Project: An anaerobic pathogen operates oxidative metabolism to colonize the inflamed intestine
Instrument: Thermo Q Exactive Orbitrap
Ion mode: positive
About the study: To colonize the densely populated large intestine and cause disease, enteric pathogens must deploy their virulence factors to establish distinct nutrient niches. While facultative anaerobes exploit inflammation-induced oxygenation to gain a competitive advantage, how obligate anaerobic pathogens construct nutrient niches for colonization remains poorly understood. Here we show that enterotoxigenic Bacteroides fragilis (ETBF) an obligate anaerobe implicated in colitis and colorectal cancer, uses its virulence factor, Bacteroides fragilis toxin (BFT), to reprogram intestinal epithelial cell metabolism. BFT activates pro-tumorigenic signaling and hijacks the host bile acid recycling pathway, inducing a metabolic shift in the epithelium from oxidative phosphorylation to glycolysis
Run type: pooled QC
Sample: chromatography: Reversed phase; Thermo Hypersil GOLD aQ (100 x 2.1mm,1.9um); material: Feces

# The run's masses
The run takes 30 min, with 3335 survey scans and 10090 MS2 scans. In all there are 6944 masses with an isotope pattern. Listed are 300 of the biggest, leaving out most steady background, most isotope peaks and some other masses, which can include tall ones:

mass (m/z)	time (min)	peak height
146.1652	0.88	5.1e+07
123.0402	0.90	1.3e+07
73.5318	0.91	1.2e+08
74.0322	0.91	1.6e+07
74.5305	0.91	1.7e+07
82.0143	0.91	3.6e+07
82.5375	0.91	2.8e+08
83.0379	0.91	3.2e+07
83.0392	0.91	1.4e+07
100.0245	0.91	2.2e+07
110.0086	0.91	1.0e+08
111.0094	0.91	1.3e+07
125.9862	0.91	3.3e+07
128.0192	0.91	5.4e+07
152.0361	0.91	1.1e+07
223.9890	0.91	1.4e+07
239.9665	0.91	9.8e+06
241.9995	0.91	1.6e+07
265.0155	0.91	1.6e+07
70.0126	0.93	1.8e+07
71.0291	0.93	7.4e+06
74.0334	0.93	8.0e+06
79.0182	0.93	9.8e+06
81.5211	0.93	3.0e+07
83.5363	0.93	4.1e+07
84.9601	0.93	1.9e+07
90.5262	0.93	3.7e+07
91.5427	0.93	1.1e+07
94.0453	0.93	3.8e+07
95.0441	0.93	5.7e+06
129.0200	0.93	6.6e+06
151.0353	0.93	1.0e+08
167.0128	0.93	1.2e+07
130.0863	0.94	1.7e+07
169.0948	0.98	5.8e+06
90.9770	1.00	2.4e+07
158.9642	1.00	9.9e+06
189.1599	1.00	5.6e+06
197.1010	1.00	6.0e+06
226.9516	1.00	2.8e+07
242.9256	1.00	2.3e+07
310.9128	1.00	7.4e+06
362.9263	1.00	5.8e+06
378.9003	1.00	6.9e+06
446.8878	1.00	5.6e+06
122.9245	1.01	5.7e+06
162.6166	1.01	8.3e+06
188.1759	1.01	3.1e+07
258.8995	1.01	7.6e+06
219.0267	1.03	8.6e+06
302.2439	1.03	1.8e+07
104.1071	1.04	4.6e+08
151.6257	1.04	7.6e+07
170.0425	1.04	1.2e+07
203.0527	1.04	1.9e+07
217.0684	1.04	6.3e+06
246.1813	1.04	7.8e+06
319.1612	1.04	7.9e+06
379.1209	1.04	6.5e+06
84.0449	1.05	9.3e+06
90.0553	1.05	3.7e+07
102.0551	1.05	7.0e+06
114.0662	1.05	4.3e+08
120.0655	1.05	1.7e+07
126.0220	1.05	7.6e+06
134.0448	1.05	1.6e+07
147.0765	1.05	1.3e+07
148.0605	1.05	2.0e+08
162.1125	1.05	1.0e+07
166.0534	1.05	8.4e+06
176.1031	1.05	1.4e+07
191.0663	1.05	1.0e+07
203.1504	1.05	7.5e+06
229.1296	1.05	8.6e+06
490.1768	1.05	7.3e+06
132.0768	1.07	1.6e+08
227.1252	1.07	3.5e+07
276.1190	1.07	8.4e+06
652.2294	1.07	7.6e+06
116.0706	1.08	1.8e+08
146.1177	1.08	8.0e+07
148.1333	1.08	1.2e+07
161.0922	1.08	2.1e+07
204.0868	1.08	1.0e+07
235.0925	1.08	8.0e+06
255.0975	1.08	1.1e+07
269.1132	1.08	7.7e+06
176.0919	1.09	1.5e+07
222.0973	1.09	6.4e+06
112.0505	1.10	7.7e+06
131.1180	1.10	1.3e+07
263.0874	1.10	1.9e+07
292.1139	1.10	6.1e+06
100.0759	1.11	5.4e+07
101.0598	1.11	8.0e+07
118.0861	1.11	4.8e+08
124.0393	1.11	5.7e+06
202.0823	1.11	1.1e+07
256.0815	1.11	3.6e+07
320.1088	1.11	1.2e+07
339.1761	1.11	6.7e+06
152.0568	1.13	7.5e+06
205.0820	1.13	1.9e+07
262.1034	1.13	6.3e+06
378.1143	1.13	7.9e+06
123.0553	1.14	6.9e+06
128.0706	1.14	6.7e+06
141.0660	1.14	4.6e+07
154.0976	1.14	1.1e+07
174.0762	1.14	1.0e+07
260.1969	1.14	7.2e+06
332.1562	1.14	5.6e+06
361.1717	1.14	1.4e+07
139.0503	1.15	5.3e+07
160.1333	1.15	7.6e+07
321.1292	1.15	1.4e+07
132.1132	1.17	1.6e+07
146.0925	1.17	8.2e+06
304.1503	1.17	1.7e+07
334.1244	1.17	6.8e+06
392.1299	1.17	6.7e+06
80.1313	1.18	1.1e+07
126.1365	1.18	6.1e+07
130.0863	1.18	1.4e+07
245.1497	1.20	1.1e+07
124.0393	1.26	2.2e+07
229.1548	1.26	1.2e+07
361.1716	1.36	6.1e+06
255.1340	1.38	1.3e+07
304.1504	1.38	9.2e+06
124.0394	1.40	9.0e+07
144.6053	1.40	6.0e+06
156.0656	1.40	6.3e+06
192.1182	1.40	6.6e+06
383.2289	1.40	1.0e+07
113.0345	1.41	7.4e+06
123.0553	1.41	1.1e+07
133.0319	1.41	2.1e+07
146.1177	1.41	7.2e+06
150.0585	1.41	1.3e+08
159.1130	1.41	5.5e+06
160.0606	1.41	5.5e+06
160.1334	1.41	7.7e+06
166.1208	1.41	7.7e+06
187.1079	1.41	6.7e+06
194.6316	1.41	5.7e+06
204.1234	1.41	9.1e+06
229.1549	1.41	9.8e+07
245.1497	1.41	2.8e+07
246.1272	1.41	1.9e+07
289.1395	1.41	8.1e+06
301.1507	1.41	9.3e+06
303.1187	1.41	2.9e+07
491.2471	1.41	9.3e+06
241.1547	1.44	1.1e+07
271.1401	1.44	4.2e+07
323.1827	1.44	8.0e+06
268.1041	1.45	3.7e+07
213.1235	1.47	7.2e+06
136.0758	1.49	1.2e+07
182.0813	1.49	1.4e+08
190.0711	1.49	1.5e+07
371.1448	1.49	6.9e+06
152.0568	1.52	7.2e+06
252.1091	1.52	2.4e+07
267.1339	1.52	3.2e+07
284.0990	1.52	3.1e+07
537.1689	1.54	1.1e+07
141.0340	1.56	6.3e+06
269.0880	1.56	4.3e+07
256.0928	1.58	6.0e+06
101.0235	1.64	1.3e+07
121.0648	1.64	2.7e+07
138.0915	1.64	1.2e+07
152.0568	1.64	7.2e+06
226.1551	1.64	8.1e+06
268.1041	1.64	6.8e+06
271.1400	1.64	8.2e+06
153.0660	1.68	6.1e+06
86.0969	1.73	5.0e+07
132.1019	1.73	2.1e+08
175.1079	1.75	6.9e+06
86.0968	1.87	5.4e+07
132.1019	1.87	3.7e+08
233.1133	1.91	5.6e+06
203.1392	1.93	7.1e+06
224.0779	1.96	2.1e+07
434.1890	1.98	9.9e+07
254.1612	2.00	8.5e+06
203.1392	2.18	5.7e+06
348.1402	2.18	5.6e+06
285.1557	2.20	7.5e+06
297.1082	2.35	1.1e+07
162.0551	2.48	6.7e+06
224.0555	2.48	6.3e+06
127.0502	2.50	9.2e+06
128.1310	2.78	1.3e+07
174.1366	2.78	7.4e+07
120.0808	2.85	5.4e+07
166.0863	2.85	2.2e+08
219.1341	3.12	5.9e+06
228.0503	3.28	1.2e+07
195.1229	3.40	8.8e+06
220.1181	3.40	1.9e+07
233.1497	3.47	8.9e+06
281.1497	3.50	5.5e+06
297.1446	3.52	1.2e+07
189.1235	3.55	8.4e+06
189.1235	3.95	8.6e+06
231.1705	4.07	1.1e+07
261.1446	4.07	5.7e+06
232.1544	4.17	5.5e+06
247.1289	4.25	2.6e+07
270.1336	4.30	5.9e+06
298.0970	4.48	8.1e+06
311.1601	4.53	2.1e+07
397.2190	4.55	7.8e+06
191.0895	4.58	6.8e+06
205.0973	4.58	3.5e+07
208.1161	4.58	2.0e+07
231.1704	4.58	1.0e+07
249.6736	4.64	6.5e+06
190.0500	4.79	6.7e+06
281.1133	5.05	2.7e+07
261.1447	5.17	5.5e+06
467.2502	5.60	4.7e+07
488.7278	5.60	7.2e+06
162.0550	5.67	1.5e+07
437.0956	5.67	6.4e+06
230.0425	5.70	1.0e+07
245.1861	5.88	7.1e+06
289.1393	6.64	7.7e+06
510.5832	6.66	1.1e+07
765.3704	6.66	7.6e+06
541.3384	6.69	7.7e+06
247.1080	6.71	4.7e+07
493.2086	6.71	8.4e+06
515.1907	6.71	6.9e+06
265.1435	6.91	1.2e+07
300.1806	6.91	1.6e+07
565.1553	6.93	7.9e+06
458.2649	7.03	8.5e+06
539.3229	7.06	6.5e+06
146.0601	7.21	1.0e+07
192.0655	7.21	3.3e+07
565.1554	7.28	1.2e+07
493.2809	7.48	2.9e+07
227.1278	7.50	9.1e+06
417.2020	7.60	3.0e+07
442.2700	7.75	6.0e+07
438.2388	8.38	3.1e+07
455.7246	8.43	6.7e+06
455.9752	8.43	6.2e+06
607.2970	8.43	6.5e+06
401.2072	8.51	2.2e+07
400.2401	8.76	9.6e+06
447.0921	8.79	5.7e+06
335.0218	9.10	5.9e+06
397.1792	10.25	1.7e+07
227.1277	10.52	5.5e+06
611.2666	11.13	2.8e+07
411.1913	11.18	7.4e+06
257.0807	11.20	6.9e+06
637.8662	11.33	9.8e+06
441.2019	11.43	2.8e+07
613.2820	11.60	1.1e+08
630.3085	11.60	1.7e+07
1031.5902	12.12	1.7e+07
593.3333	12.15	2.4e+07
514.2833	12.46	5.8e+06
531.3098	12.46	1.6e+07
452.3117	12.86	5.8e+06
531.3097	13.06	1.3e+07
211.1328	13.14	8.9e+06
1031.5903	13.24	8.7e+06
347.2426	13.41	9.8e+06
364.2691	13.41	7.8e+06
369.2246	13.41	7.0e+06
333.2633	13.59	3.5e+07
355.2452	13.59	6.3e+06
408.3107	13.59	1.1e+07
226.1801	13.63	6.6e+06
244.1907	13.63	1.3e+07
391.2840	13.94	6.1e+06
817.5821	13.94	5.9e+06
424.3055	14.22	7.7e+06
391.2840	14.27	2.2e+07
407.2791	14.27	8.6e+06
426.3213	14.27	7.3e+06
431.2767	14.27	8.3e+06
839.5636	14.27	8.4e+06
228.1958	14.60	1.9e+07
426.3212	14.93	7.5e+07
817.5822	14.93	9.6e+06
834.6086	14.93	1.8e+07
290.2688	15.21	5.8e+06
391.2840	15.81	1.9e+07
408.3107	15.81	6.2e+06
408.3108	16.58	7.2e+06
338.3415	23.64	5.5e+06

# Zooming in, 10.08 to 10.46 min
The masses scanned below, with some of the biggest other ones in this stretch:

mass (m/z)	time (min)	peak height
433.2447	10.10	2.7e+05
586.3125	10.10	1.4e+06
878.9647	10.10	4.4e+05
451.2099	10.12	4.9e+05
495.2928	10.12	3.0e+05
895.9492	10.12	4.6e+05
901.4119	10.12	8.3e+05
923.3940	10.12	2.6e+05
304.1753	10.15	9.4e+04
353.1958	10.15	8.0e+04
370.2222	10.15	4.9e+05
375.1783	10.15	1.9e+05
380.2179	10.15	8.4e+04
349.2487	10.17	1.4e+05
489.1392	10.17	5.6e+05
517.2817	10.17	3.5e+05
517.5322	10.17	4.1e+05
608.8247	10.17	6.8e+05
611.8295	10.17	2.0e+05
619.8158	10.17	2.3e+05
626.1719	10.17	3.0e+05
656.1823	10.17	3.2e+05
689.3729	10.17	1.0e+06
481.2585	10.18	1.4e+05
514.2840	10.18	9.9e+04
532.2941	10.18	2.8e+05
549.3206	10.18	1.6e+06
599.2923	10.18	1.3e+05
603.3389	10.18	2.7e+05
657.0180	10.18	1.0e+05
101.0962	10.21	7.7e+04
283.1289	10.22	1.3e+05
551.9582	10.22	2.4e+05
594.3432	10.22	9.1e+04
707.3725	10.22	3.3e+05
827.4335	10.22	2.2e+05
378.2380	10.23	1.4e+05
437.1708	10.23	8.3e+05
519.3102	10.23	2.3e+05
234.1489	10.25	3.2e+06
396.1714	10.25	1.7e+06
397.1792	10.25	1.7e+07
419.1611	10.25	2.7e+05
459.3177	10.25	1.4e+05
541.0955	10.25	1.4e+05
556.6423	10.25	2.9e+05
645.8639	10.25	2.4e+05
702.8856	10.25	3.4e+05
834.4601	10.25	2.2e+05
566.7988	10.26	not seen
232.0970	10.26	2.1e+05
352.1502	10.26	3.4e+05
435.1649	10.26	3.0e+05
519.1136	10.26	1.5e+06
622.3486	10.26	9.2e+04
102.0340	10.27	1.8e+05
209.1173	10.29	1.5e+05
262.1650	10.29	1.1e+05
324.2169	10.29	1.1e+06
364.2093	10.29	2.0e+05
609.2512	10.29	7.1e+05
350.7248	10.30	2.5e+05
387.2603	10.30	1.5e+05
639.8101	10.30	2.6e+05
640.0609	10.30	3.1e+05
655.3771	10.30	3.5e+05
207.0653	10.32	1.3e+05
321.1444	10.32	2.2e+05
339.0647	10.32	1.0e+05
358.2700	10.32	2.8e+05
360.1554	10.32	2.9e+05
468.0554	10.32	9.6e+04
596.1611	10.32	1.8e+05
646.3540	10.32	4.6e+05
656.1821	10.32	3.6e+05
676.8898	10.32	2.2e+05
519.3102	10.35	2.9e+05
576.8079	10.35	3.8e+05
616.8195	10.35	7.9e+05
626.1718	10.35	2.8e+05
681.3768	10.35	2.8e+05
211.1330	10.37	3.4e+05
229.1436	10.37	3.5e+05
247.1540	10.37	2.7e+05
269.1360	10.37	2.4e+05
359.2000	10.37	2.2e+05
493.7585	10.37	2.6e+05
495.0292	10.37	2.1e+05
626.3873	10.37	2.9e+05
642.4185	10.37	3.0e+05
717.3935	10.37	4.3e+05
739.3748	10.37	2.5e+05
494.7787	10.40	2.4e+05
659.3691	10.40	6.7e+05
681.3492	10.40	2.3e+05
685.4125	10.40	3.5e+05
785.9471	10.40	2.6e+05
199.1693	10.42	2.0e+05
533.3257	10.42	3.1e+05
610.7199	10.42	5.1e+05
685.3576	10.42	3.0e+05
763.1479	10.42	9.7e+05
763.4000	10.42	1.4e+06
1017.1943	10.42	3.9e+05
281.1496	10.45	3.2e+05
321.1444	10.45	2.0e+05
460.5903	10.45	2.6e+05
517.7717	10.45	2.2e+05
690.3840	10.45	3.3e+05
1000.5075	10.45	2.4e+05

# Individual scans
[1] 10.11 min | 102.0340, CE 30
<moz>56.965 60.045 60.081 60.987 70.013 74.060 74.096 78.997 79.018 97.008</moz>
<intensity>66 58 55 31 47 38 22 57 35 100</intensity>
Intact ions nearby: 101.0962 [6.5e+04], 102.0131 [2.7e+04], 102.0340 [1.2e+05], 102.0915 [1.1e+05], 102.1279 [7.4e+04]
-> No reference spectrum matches. No formula scored well. The spectrum may be mixed.

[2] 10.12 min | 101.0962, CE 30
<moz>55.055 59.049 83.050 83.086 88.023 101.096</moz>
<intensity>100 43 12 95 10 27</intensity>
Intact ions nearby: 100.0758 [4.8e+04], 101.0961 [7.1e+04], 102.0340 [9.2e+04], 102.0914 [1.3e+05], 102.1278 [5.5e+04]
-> Ion formula C6H13O+; adduct and structure open. Confidence 1.00.
Peak assignments:
  55.055 C4H7+ (loss of C2H6O)
  59.049 C3H7O+ (loss of C3H6)
  83.086 C6H11+ (loss of H2O)
  101.096 C6H13O+ precursor

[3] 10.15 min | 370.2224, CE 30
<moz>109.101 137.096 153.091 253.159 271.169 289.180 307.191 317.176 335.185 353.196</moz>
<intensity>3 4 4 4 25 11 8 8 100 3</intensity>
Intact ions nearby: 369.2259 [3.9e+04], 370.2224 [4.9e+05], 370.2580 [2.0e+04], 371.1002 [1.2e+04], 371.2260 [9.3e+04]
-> Tentative composition C19H32NO6+. Confidence 0.72.
Peak assignments:
  153.091 C9H13O2+
  271.169 C18H23O2+
  289.180 C18H25O3+
  307.191 C18H27O4+ (loss of CH5NO2)
  317.176 C19H25O4+ (loss of 2 H2O + NH3)
  335.185 C19H27O5+ (loss of H2O + NH3)

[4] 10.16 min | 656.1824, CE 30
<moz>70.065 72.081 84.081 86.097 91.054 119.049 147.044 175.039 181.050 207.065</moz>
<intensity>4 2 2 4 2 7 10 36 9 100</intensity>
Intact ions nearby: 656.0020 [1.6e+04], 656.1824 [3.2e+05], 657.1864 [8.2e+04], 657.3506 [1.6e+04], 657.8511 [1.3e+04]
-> C28H34NO17+; most likely C28H30O17 as [M+NH4]+. No structure assigned. Confidence 0.76. Class: Organooxygen compounds.
Peak assignments:
  119.049 C8H7O+
  147.044 C9H7O2+
  175.039 C10H7O3+
  181.050 C9H9O4+
  207.065 C11H11O4+

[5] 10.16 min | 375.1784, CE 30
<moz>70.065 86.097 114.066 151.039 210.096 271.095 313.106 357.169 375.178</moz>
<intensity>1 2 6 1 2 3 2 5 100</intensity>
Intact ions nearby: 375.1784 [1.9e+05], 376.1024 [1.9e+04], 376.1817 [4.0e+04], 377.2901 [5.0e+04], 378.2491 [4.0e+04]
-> Appears at about the same time as scan 3, and together they fit one molecule, C19H28O6, as [M+NH4]+ there and [M+Na]+ here. Going by this scan only: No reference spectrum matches. No formula scored well. Mass differences fit H2O to 357.169. Small ions: 114.066 C4H8N3O+, 86.097 C5H12N+, 70.065 C4H8N+. Possible markers: 86.097 (leucine or isoleucine immonium), 70.065 (proline immonium).

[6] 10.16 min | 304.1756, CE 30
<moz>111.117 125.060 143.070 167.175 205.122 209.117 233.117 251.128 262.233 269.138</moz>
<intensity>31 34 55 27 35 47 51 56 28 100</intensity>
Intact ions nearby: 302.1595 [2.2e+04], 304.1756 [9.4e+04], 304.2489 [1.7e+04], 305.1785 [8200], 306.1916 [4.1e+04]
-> Tentative composition C14H26NO6+. Confidence 0.83.
Peak assignments:
  111.117 C8H15+ (loss of C6H11NO6)
  125.060 C7H9O2+ (loss of C7H17NO4)
  143.070 C7H11O3+ (loss of C7H15NO3)
  205.122 C13H17O2+
  209.117 C12H17O3+
  233.117 C14H17O3+
  251.128 C14H19O4+ (loss of 2 H2O + NH3)
  269.138 C14H21O5+ (loss of H2O + NH3)

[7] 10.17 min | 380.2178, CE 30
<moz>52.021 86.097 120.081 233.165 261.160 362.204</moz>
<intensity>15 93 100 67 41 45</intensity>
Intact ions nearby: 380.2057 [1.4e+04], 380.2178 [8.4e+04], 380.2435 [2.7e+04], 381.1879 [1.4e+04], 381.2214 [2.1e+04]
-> C19H30N3O5+; most likely C19H29N3O5 as [M+H]+. No structure assigned. Confidence 0.98. Class: Polypeptides.
Chance of each structure for C19H29N3O5 [M+H]+:
  Ile-Phe-Thr, CCC(C)C(N)C(=O)NC(Cc1ccccc1)C(=O)NC(C(=O)O)C(C)O: 0.22
  Leu-Phe-Thr, CC(C)CC(N)C(=O)NC(Cc1ccccc1)C(=O)NC(C(=O)O)C(C)O: 0.19
  none of these: 0.59
Peak assignments:
  86.097 C5H12N+
  120.081 C8H10N+
  233.165 C14H21N2O+ (loss of C5H9NO4)
  261.160 C15H21N2O2+ (loss of C4H9NO3)

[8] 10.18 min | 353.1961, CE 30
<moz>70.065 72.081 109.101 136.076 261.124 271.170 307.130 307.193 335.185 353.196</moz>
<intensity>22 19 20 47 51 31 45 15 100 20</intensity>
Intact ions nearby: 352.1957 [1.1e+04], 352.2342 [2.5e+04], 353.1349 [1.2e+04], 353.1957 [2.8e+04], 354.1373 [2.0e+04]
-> Elutes with scan 3, and together they fit one molecule, C19H28O6, as [M+NH4]+ there and [M+H]+ here. From this scan alone: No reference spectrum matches. No formula scored well. Mass differences fit H2O to 335.185. Small ions: 136.076 C8H10NO+, 109.101 C8H13+, 72.081 C4H10N+, 70.065 C4H8N+. Possible markers: 136.076 (tyrosine immonium), 70.065 (proline immonium).

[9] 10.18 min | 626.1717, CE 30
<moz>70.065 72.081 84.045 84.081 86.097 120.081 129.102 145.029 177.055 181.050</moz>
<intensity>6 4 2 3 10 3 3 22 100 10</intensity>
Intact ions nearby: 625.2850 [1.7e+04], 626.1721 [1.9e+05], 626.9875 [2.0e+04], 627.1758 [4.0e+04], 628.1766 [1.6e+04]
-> Ion formula C27H32NO16+; adduct and structure open. Confidence 0.99.
Peak assignments:
  145.029 C9H5O2+
  177.055 C10H9O3+
  181.050 C9H9O4+

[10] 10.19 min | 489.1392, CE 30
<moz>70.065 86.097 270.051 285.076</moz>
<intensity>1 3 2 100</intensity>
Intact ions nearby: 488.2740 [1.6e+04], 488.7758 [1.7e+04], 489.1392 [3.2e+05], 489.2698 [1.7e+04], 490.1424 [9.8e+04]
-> Tentative composition C24H25O11+. Confidence 0.90.
Chance of each structure for C24H24O11 [M+H]+:
  Acetylglycitin, COc1cc2c(=O)c(-c3ccc(O)cc3)coc2cc1OC1OC(COC(C)=O)C(O)C(O)C1O: 0.08
  COc1ccc(-c2cc(=O)c3c(O)cc(OC4OC(COC(C)=O)C(O)C(O)C4O)cc3o2)cc1: 0.04
  COc1ccc(-c2cc(=O)c3c(O)cc(OC4OC(CO)C(O)C(O)C4OC(C)=O)cc3o2)cc1: 0.04
  none of these: 0.84
Peak assignments:
  285.076 C16H13O5+

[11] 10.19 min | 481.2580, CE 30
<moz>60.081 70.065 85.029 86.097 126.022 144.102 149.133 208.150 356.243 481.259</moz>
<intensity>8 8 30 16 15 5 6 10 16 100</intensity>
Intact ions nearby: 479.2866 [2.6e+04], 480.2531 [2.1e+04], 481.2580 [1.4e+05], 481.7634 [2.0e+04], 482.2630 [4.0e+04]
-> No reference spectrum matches. No formula scored well. Small ions: 149.133 C11H17+, 144.102 C7H14NO2+, 86.097 C5H12N+, 85.029 C4H5O2+, 70.065 C4H8N+, 60.081 C3H10N+. Possible markers: 86.097 (leucine or isoleucine immonium), 85.029 (the acylcarnitine marker), 70.065 (proline immonium).

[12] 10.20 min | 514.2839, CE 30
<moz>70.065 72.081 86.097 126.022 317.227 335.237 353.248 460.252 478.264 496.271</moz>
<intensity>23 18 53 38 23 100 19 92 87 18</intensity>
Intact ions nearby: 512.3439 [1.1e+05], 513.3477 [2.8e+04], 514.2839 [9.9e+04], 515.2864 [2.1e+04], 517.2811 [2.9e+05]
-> [M+H]+ of C26H43NO7S; a weak lead is 7-oxo-taurodeoxycholate, CC(CCC(=O)NCCS(=O)(=O)O)C1CCC2C3C(=O)CC4CC(O)CCC4(C)C3CC(O)C12C or something close to it. Confidence 0.51. Class: Steroids and steroid derivatives.
Chance of each structure for C26H43NO7S [M+H]+:
  7-oxo-taurodeoxycholate, CC(CCC(=O)NCCS(=O)(=O)O)C1CCC2C3C(=O)CC4CC(O)CCC4(C)C3CC(O)C12C: 0.18
  CC(CCC(=O)NCCS(=O)(=O)O)C1CCC2C3C(=O)C(O)C4CC(O)CCC4(C)C3CCC12C (in silico): 0.06
  none of these: 0.76
Peak assignments:
  70.065 C4H8N+
  72.081 C4H10N+
  86.097 C5H12N+
  126.022 C2H8NO3S+
  317.227 C24H29+
  335.237 C24H31O+
  353.248 C24H33O2+
  460.252 C26H38NO4S+ (loss of 3 H2O)
  478.264 C26H40NO5S+ (loss of 2 H2O)

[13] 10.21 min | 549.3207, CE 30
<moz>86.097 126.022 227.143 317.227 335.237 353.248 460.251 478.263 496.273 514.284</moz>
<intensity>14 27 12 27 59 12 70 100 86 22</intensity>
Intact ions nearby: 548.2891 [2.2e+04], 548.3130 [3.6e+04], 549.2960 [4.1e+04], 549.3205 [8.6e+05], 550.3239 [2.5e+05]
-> Tentative composition C26H49N2O8S+. Confidence 0.76. Class: Steroids and steroid derivatives. A better scan would help confirm this.
Peak assignments:
  86.097 C5H12N+
  126.022 C2H8NO3S+
  227.143 C16H19O+
  317.227 C16H33N2O2S+
  460.251 C26H38NO4S+
  478.263 C26H40NO5S+
  496.273 C26H42NO6S+ (loss of 2 H2O + NH3)
  514.284 C26H44NO7S+ (loss of H2O + NH3)

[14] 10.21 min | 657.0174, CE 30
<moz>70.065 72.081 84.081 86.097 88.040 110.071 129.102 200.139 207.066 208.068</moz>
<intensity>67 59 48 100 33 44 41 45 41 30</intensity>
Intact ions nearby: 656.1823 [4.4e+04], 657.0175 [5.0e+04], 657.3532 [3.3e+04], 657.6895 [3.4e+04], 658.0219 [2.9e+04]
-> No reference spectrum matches. No formula scored well. Small ions: 129.102 C6H13N2O+, 110.071 C5H8N3+, 88.040 C3H6NO2+, 86.097 C5H12N+, 84.081 C5H10N+, 72.081 C4H10N+, 70.065 C4H8N+. Possible markers: 110.071 (histidine immonium), 86.097 (leucine or isoleucine immonium), 84.081 (lysine or pipecolate immonium). The spectrum may be mixed.

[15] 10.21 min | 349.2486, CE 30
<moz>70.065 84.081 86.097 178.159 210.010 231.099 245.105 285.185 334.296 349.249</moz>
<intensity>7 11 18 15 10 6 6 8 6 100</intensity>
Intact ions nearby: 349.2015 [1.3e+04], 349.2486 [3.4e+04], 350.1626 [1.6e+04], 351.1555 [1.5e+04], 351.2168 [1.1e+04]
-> Tentative composition C20H33N2O3+. Confidence 0.72.
Peak assignments:
  70.065 C4H8N+
  84.081 C5H10N+
  86.097 C5H12N+
  178.159 C12H20N+ (loss of C8H13NO3)
  285.185 C19H25O2+
  349.249 C20H33N2O3+ precursor

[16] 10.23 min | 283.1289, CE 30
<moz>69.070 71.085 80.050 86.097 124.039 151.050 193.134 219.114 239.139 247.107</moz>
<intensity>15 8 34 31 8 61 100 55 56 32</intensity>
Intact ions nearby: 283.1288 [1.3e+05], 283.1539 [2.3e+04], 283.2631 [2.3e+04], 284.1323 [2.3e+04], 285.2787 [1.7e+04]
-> C13H19N2O5+; most likely C13H18N2O5 as [M+H]+. No structure assigned. Confidence 0.98. Class: Carboxylic acids and derivatives.
Chance of each structure for C13H18N2O5 [M+H]+:
  CCC(C)C(NC(=O)Cn1cccc1C(=O)O)C(=O)O (in silico): 0.13
  none of these: 0.87
Peak assignments:
  69.070 C5H9+
  71.085 C5H11+
  80.050 C5H6N+
  86.097 C5H12N+ (loss of C8H7NO5)
  124.039 C6H6NO2+ (loss of C7H13NO3)
  151.050 C7H7N2O2+ (loss of C6H12O3)
  193.134 C11H17N2O+ (loss of C2H2O4)
  219.114 C12H15N2O2+ (loss of CH2O2 + H2O)
  239.139 C12H19N2O3+ (loss of CO2)
  247.107 C13H15N2O3+ (loss of 2 H2O)

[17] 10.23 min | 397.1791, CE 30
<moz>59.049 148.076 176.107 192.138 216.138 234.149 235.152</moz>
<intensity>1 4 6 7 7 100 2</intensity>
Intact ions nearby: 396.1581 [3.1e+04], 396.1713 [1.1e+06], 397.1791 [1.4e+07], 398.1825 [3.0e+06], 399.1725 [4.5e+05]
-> C19H29N2O5S+; most likely C19H28N2O5S as [M+H]+. No structure assigned. Confidence 0.70. Class: Carboxylic acids and derivatives.
Peak assignments:
  176.107 C11H14NO+
  192.138 C12H18NO+
  216.138 C14H18NO+ (loss of C5H11NO4S)
  234.149 C14H20NO2+ (loss of C5H9NO3S)

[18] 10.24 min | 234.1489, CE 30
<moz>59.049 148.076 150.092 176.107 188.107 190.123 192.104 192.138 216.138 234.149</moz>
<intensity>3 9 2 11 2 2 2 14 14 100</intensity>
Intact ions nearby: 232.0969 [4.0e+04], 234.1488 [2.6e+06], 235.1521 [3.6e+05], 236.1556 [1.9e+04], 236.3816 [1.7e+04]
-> Elutes with scan 17, which has this ion among its fragments, so it may be a piece formed before the scan. From this scan alone: Ion formula C14H20NO2+; adduct and structure open. Confidence 0.97.
Peak assignments:
  59.049 C3H7O+ (loss of C11H13NO)
  148.076 C9H10NO+ (loss of C5H10O)
  150.092 C9H12NO+ (loss of C5H8O)
  176.107 C11H14NO+ (loss of C3H6O)
  188.107 C12H14NO+ (loss of C2H6O)
  190.123 C12H16NO+ (loss of C2H4O)
  192.138 C12H18NO+ (loss of C2H2O)
  216.138 C14H18NO+ (loss of H2O)
  234.149 C14H20NO2+ precursor

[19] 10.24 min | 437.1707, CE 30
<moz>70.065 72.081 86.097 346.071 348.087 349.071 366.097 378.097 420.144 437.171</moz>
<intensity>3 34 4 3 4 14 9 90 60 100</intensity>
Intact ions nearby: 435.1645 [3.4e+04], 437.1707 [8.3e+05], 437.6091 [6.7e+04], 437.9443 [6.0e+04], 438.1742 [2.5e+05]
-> C24H25N2O6+; most likely C24H24N2O6 as [M+H]+. No structure assigned. Confidence 0.87.
Peak assignments:
  72.081 C4H10N+
  86.097 C5H12N+
  348.087 C20H14NO5+ (loss of C4H11NO)
  349.071 C20H13O6+ (loss of C4H12N2)
  366.097 C20H16NO6+ (loss of C4H9N)
  378.097 C21H16NO6+ (loss of C3H9N)
  420.144 C24H22NO6+ (loss of NH3)
  437.171 C24H25N2O6+ precursor

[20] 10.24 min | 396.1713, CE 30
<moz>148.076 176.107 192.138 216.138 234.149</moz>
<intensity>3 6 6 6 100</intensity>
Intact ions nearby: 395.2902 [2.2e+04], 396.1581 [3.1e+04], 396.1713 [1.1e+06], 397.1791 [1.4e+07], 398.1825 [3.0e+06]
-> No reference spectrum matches. Candidate ion formulas, none certain: C25H22N3O2+ 0.30.

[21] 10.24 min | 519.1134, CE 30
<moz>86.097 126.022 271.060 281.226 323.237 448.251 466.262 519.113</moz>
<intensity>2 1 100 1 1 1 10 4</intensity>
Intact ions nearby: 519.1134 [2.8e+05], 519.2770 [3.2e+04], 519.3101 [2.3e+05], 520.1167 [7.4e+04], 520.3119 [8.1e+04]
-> Tentative composition C24H23O13+. Confidence 0.82. The spectrum may be mixed.
Chance of each structure:
  Pelargonidin 3-O-(6-O-malonyl-glucoside), O=C(O)CC(=O)OCC1OC(Oc2cc3c(O)cc(O)cc3[o+]c2-c2ccc(O)cc2)C(O)C(O)C1O as [M]+: 0.24
  O=C(O)CC(=O)OCC1OC(Oc2cc(O)c3c(=O)cc(-c4ccc(O)cc4)oc3c2)C(O)C(O)C1O as [M+H]+: 0.04
  none of these: 0.72
Peak assignments:
  271.060 C15H11O5+
  519.113 C24H23O13+ precursor

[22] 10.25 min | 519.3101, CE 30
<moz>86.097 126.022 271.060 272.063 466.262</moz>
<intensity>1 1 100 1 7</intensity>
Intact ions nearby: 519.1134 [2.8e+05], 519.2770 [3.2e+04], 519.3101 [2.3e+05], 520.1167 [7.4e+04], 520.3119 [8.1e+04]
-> Ion formula C25H47N2O7S+; adduct and structure open. A better scan would help confirm this. The spectrum may be mixed.

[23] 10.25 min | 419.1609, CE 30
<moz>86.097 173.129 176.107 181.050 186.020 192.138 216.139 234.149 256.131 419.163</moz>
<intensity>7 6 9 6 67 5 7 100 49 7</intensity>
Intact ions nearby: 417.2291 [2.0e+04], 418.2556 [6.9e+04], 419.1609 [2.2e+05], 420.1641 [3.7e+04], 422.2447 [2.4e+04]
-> Elutes with scan 17, and together they fit one molecule, C19H28N2O5S, as [M+H]+ there and [M+Na]+ here. So this ion is probably C19H28N2NaO5S+.
Peak assignments:
  86.097 C5H12N+
  173.129 C8H17N2O2+
  176.107 C11H14NO+
  181.050 C9H9O4+
  192.138 C12H18NO+
  216.139 C14H18NO+
  234.149 C14H20NO2+ (loss of C5H8NNaO3S)
  256.131 C14H19NNaO2+ (loss of C5H9NO3S)
  419.163 C19H28N2NaO5S+ precursor

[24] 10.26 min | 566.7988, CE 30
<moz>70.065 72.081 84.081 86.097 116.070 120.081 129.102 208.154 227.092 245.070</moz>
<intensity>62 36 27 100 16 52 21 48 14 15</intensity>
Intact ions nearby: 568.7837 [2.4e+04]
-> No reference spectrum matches. No formula scored well. Small ions: 129.102 C6H13N2O+, 120.081 C8H10N+, 116.070 C5H10NO2+, 84.081 C5H10N+, 72.081 C4H10N+, 70.065 C4H8N+. Possible markers: 120.081 (phenylalanine immonium), 84.081 (lysine or pipecolate immonium), 70.065 (proline immonium).

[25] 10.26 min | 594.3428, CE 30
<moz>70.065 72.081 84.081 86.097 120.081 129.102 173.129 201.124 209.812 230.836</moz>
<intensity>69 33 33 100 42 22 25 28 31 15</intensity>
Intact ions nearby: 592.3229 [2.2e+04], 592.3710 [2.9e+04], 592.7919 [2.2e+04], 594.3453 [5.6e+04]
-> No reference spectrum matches. No formula scored well. Small ions: 120.081 C8H10N+, 86.097 C5H12N+, 84.081 C5H10N+, 72.081 C4H10N+, 70.065 C4H8N+. Possible markers: 120.081 (phenylalanine immonium), 86.097 (leucine or isoleucine immonium), 84.081 (lysine or pipecolate immonium).

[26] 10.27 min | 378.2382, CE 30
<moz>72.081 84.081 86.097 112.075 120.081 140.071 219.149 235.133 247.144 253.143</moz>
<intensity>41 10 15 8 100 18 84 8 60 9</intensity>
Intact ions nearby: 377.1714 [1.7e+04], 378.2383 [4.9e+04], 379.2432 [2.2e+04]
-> [M+H]+ of C20H31N3O4; a weak lead is Phe-Leu-Val, CC(C)CC(NC(=O)C(N)Cc1ccccc1)C(=O)NC(C(=O)O)C(C)C or something close to it. Confidence 0.52. Class: Polypeptides.
Peak assignments:
  72.081 C4H10N+
  84.081 C5H10N+
  86.097 C5H12N+
  112.075 C6H10NO+
  120.081 C8H10N+
  140.071 C7H10NO2+
  219.149 C13H19N2O+ (loss of C7H13NO3)
  235.133 C14H19O3+ (loss of C6H13N3O)
  247.144 C14H19N2O2+ (loss of C6H13NO2)
  253.143 C14H21O4+ (loss of C6H11N3)

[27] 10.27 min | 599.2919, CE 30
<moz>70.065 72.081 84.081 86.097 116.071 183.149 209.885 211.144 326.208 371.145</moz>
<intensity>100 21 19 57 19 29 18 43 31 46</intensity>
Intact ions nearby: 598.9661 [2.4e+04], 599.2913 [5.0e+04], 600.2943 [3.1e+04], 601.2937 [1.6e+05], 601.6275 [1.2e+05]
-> C27H43N4O11+; most likely C27H42N4O11 as [M+H]+. No structure assigned. Confidence 0.91.
Peak assignments:
  70.065 C4H8N+
  72.081 C4H10N+
  84.081 C5H10N+
  86.097 C5H12N+
  116.071 C5H10NO2+
  183.149 C10H19N2O+
  211.144 C11H19N2O2+
  326.208 C16H28N3O4+
  371.145 C16H23N2O8+

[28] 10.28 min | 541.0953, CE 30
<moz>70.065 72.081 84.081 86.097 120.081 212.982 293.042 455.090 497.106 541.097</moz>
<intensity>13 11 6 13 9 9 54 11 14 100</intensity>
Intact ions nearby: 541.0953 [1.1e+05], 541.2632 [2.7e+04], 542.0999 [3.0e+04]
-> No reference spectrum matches. Candidate ion formulas, none certain: C16H28N2NaO13P2+ 0.50. If right, neutral C16H28N2O13P2, [M+Na]+. Assuming C16H28N2NaO13P2+: fragments: 497.106 C15H28N2NaO11P2+, 120.081 C8H10N+, 86.097 C5H12N+, 84.081 C5H10N+, 72.081 C4H10N+, 70.065 C4H8N+. Mass differences fit CO2 to 497.106.

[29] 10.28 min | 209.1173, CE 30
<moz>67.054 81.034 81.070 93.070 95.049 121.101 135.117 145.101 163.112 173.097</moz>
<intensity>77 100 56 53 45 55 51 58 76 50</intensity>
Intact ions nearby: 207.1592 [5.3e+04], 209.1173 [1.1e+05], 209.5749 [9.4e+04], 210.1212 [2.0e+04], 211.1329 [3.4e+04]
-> Ion formula C12H17O3+; adduct and structure open. Confidence 1.00.
Peak assignments:
  67.054 C5H7+ (loss of C7H10O3)
  81.034 C5H5O+ (loss of C7H12O2)
  81.070 C6H9+ (loss of C6H8O3)
  93.070 C7H9+ (loss of C5H8O3)
  95.049 C6H7O+ (loss of C6H10O2)
  121.101 C9H13+ (loss of C3H4O3)
  135.117 C10H15+ (loss of C2H2O3)
  145.101 C11H13+ (loss of CH2O2 + H2O)
  163.112 C11H15O+ (loss of CH2O2)
  173.097 C12H13O+ (loss of 2 H2O)

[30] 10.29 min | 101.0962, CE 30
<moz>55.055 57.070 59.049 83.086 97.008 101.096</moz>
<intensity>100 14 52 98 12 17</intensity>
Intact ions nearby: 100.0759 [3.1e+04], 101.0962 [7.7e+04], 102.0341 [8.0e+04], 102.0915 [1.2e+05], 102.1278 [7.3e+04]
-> Ion formula C6H13O+; adduct and structure open. Confidence 1.00.
Peak assignments:
  55.055 C4H7+ (loss of C2H6O)
  57.070 C4H9+ (loss of C2H4O)
  59.049 C3H7O+ (loss of C3H6)
  83.086 C6H11+ (loss of H2O)
  101.096 C6H13O+ precursor

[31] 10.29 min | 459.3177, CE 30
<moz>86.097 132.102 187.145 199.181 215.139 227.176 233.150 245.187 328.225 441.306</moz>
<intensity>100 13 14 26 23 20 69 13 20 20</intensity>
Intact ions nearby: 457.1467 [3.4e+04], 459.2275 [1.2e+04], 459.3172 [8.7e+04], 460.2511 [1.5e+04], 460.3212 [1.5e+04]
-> C22H43N4O6+; most likely C22H42N4O6 as [M+H]+. No structure assigned. Confidence 0.98. Class: Polypeptides.
Peak assignments:
  86.097 C5H12N+
  132.102 C6H14NO2+
  187.145 C9H19N2O2+
  199.181 C11H23N2O+
  215.139 C10H19N2O3+
  227.176 C12H23N2O2+
  233.150 C10H21N2O4+
  441.306 C22H41N4O5+ (loss of H2O)

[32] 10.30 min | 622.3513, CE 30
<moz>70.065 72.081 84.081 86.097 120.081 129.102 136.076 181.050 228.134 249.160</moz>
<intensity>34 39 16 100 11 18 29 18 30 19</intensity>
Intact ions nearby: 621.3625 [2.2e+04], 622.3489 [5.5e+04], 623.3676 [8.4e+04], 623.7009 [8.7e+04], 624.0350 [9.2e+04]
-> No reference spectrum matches. No formula scored well. Small ions: 136.076 C8H10NO+, 129.102 C6H13N2O+, 120.081 C8H10N+, 86.097 C5H12N+, 84.081 C5H10N+, 72.081 C4H10N+, 70.065 C4H8N+. Possible markers: 136.076 (tyrosine immonium), 86.097 (leucine or isoleucine immonium), 84.081 (lysine or pipecolate immonium).

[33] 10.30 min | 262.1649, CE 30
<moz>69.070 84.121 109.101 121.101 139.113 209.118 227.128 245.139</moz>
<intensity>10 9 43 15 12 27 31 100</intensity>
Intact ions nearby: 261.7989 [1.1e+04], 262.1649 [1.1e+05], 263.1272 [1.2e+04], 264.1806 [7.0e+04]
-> Ion formula C12H24NO5+; adduct and structure open. Confidence 0.99.
Peak assignments:
  69.070 C5H9+ (loss of C7H15NO5)
  109.101 C8H13+ (loss of C4H11NO5)
  121.101 C9H13+
  139.113 C9H15O+ (loss of C3H9NO4)
  209.118 C12H17O3+ (loss of 2 H2O + NH3)
  227.128 C12H19O4+ (loss of H2O + NH3)
  245.139 C12H21O5+ (loss of NH3)

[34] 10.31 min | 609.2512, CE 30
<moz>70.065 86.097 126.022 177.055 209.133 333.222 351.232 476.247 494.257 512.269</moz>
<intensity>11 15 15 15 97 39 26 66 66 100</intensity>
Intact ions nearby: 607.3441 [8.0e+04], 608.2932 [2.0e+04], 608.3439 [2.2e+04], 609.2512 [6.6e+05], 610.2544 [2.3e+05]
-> Tentative composition C26H45N2O10S2+. Confidence 0.76. Class: Steroids and steroid derivatives.
Chance of each structure for C26H41NO10S2 [M+NH4]+:
  CC(CCC(=O)NCCS(=O)(=O)O)C1CCC2C3C(=O)CC4CC(=O)CCC4(C)C3CC(OS(=O)(=O)O)C12C (in silico): 0.11
  CC(CCC(=O)NCCS(=O)(=O)O)C1CCC2C3C(OS(=O)(=O)O)CC4=CC(=O)CCC4(C)C3CC(O)C12C (in silico): 0.04
  none of these: 0.85
Peak assignments:
  70.065 C4H8N+
  86.097 C5H12N+
  126.022 C2H8NO3S+
  177.055 C10H9O3+
  512.269 C26H42NO7S+ (loss of H3NO3S)

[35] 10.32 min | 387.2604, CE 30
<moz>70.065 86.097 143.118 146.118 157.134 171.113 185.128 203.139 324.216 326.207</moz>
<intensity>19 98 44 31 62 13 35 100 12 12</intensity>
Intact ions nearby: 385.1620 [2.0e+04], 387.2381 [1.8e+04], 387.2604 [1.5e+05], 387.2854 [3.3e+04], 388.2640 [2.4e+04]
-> C18H35N4O5+; most likely C18H34N4O5 as [M+H]+. No structure assigned. Confidence 0.99. Class: Polypeptides.
Peak assignments:
  70.065 C4H8N+
  86.097 C5H12N+
  143.118 C7H15N2O+
  146.118 C7H16NO2+
  157.134 C8H17N2O+
  171.113 C8H15N2O2+
  185.128 C9H17N2O2+
  203.139 C9H19N2O3+ (loss of C9H16N2O2)
  324.216 C16H28N4O3+•
  326.207 C16H28N3O4+ (loss of C2H7NO)

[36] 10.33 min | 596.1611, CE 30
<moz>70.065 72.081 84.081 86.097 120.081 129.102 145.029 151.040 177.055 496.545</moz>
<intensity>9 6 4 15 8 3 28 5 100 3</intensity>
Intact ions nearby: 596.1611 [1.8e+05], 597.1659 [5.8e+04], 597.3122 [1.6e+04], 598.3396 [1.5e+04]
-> Ion formula C26H30NO15+; adduct and structure open. Confidence 0.96.
Peak assignments:
  145.029 C9H5O2+
  151.040 C8H7O3+
  177.055 C10H9O3+

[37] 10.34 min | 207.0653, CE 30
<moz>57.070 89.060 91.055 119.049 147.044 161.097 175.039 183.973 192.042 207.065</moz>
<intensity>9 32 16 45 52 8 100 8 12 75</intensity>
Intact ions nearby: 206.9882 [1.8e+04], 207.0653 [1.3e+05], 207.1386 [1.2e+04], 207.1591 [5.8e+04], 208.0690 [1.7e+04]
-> Ion formula C11H11O4+; adduct and structure open. Confidence 1.00. Class: Cinnamic acids and derivatives.
Peak assignments:
  91.055 C7H7+ (loss of C4H4O4)
  119.049 C8H7O+ (loss of C3H4O3)
  147.044 C9H7O2+ (loss of C2H4O2)
  175.039 C10H7O3+ (loss of CH4O)
  192.042 C10H8O4+•
  207.065 C11H11O4+ precursor

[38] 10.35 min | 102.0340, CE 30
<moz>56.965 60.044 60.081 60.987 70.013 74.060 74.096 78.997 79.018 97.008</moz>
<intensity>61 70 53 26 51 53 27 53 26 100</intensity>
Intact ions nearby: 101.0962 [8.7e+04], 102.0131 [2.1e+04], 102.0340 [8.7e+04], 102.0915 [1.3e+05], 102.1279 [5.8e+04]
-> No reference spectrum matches. No formula scored well. The spectrum may be mixed.

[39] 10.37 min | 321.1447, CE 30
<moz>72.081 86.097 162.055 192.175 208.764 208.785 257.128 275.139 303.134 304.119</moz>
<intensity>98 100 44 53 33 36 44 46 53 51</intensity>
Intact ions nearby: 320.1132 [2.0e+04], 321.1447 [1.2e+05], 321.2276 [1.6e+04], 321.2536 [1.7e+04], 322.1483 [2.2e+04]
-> C16H21N2O5+; most likely C16H20N2O5 as [M+H]+. No structure assigned. Confidence 0.81.
Peak assignments:
  72.081 C4H10N+
  86.097 C5H12N+
  162.055 C9H8NO2+ (loss of C7H13NO3)
  257.128 C15H17N2O2+ (loss of CH2O2 + H2O)
  275.139 C15H19N2O3+ (loss of CH2O2)
  303.134 C16H19N2O4+ (loss of H2O)
  304.119 C16H18NO5+ (loss of NH3)

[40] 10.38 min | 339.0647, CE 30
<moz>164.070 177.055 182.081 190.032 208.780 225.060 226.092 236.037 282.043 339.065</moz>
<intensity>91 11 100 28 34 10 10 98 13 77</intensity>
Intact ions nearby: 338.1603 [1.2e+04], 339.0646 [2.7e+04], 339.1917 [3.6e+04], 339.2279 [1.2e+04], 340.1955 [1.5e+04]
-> C14H15N2O6S+; most likely C14H14N2O6S as [M+H]+. No structure assigned. Confidence 0.91. Class: Carboxylic acids and derivatives. A better scan would help confirm this. The spectrum may be mixed.
Peak assignments:
  164.070 C9H10NO2+ (loss of C5H5NO4S)
  177.055 C10H9O3+ (loss of C4H6N2O3S)
  182.081 C9H12NO3+ (loss of C5H3NO3S)
  190.032 C10H8NOS+ (loss of C4H7NO5)
  236.037 C11H10NO3S+ (loss of C3H5NO3)
  282.043 C12H12NO5S+ (loss of C2H3NO)
  339.065 C14H15N2O6S+ precursor

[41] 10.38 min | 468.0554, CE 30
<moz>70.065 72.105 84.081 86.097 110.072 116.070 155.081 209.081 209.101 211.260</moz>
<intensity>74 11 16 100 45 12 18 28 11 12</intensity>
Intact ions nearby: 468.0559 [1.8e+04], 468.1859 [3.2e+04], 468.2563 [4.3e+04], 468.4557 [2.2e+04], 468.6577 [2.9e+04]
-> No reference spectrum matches. Candidate ion formulas, none certain: C14H18N3O13S+ 0.24. Small ions: 155.081 C7H11N2O2+, 116.070 C5H10NO2+, 110.072 C5H8N3+, 86.097 C5H12N+, 84.081 C5H10N+, 70.065 C4H8N+. Possible markers: 110.072 (histidine immonium), 86.097 (leucine or isoleucine immonium), 84.081 (lysine or pipecolate immonium). The spectrum may be mixed.

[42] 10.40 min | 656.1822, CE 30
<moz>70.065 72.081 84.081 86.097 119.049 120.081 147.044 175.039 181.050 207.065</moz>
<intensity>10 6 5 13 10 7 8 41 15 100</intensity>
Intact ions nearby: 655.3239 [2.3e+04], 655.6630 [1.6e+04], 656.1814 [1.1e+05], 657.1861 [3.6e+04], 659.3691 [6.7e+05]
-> C28H34NO17+; most likely C28H30O17 as [M+NH4]+. No structure assigned. Confidence 0.74. Class: Organooxygen compounds.
Peak assignments:
  119.049 C8H7O+
  147.044 C9H7O2+
  175.039 C10H7O3+
  181.050 C9H9O4+
  207.065 C11H11O4+

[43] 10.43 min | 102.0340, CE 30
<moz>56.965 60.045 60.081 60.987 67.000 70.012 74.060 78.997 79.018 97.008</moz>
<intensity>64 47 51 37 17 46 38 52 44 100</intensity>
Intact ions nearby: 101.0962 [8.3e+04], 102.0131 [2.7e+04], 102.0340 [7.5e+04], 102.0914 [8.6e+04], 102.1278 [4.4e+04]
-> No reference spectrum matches. No formula scored well. The spectrum may be mixed.

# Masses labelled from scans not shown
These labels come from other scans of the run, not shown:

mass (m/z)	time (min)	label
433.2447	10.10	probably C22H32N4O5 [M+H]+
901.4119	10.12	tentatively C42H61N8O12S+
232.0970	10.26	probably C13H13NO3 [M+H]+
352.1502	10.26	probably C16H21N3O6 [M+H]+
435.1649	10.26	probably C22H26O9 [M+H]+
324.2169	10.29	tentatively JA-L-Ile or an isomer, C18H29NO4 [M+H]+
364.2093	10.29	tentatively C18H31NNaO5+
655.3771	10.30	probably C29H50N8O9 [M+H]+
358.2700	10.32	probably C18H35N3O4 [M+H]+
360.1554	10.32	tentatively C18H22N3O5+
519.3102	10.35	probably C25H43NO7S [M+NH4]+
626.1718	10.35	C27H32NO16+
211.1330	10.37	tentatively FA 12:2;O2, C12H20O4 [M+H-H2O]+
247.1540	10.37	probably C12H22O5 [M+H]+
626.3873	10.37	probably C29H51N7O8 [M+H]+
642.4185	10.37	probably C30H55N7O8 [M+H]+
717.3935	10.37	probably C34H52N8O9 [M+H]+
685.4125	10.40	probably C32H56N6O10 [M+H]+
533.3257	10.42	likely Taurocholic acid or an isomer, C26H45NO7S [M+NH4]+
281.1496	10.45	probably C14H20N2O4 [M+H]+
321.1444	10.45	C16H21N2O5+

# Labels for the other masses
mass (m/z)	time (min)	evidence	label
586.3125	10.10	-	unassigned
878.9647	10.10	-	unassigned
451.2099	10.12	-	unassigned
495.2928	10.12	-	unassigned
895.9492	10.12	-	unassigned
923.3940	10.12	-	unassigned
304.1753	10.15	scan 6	tentatively C14H26NO6+
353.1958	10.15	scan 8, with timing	probably [M+H]+ of the molecule that gives 370.2222 (tentatively C19H28O6)
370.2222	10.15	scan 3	tentatively C19H32NO6+, which with 353.1958 and 375.1783 fits [M+NH4]+ of C19H28O6
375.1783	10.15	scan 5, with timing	probably [M+Na]+ of the molecule that gives 370.2222 (tentatively C19H28O6)
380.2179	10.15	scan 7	probably C19H29N3O5 [M+H]+
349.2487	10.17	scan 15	tentatively C20H33N2O3+
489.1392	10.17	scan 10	tentatively C24H25O11+
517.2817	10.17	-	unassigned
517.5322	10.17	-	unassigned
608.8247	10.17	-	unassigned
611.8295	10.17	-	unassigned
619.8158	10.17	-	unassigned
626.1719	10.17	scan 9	C27H32NO16+
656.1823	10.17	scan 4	probably C28H30O17 [M+NH4]+
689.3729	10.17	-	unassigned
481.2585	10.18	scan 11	unassigned
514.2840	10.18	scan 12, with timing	tentatively 7-oxo-taurodeoxycholate or an isomer, C26H43NO7S [M+H]+, though it may just be [M+H-H2O]+ of the molecule that gives 549.3206 (tentatively C26H45NO8S)
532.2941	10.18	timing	probably [M+H]+ of the molecule that gives 549.3206 (tentatively C26H45NO8S)
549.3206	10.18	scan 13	tentatively C26H49N2O8S+, which with 532.2941 fits [M+NH4]+ of C26H45NO8S
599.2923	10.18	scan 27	probably C27H42N4O11 [M+H]+
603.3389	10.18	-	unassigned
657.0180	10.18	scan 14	unassigned
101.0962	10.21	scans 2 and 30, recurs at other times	C6H13O+ (perhaps background, or a peak's tail)
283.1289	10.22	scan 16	probably C13H18N2O5 [M+H]+
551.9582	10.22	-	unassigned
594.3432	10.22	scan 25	unassigned
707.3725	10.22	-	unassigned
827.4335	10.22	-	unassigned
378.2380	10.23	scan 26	tentatively Phe-Leu-Val or an isomer, C20H31N3O4 [M+H]+
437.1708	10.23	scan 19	probably C24H24N2O6 [M+H]+
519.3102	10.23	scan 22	probably C25H47N2O7S+ (the spectrum may be mixed)
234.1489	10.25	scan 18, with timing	C14H20NO2+, probably an in-source fragment of the molecule that gives 397.1792 (C19H28N2O5S)
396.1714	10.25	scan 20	unassigned
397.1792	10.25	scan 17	probably C19H28N2O5S [M+H]+
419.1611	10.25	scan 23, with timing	probably [M+Na]+ of the molecule that gives 397.1792 (C19H28N2O5S)
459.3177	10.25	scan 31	probably C22H42N4O6 [M+H]+
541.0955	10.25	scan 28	unassigned
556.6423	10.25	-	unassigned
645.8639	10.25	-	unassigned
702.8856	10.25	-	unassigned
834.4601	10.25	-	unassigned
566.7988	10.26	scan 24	unassigned
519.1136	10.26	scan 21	tentatively C24H23O13+ (the spectrum may be mixed)
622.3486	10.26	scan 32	unassigned
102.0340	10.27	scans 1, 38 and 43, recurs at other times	unassigned (perhaps background, or a peak's tail)
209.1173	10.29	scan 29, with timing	C12H17O3+, probably an in-source fragment of the molecule that gives 262.1650 (C12H24NO5+)
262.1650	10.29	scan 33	C12H24NO5+
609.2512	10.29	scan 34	tentatively C26H45N2O10S2+
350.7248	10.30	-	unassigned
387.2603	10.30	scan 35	probably C18H34N4O5 [M+H]+
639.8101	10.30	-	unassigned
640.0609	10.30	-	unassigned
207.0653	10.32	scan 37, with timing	C11H11O4+, probably an in-source fragment of the molecule that gives 656.1821 (C28H30O17)
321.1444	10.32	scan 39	probably C16H20N2O5 [M+H]+
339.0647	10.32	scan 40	probably C14H14N2O6S [M+H]+ (the spectrum may be mixed)
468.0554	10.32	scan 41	unassigned
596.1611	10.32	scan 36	C26H30NO15+
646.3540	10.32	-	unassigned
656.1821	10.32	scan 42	probably C28H30O17 [M+NH4]+
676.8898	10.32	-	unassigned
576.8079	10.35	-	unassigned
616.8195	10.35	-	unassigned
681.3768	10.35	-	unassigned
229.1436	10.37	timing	probably [M+H]+ of the molecule that gives 211.1330 (tentatively FA 12:2;O2)
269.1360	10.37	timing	probably [M+Na]+ of the molecule that gives 247.1540 (C12H22O5)
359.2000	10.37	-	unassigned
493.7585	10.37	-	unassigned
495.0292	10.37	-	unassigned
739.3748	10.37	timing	probably [M+Na]+ of the molecule that gives 717.3935 (C34H52N8O9)
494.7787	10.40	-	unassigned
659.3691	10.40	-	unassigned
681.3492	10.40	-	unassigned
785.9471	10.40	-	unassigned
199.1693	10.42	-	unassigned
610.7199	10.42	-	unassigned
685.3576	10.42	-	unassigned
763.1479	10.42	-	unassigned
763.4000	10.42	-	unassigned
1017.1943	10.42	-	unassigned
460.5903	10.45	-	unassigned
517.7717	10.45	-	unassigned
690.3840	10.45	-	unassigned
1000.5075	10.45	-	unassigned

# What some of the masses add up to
- At 10.15 min, 3 masses probably come from one molecule, C19H28O6: 370.2222 [M+NH4]+, 353.1958 [M+H]+ and 375.1783 [M+Na]+.
- At 10.18 min, 2 masses probably come from one molecule, C26H45NO8S: 549.3206 [M+NH4]+ and 532.2941 [M+H]+.
- At 10.25 min, 3 masses probably come from one molecule, C19H28N2O5S: 397.1792 [M+H]+, 419.1611 [M+Na]+ and 234.1489 fragment.
- At 10.32 min, 2 masses probably come from one molecule, C28H30O17: 656.1821 [M+NH4]+ and 207.0653 fragment.
- At 10.37 min, 2 masses probably come from one molecule, tentatively FA 12:2;O2 (C12H20O4): 211.1330 [M+H-H2O]+ and 229.1436 [M+H]+.
- At 10.37 min, 2 masses probably come from one molecule, C34H52N8O9: 717.3935 [M+H]+ and 739.3748 [M+Na]+.
- At 10.37 min, 2 masses probably come from one molecule, C12H22O5: 247.1540 [M+H]+ and 269.1360 [M+Na]+.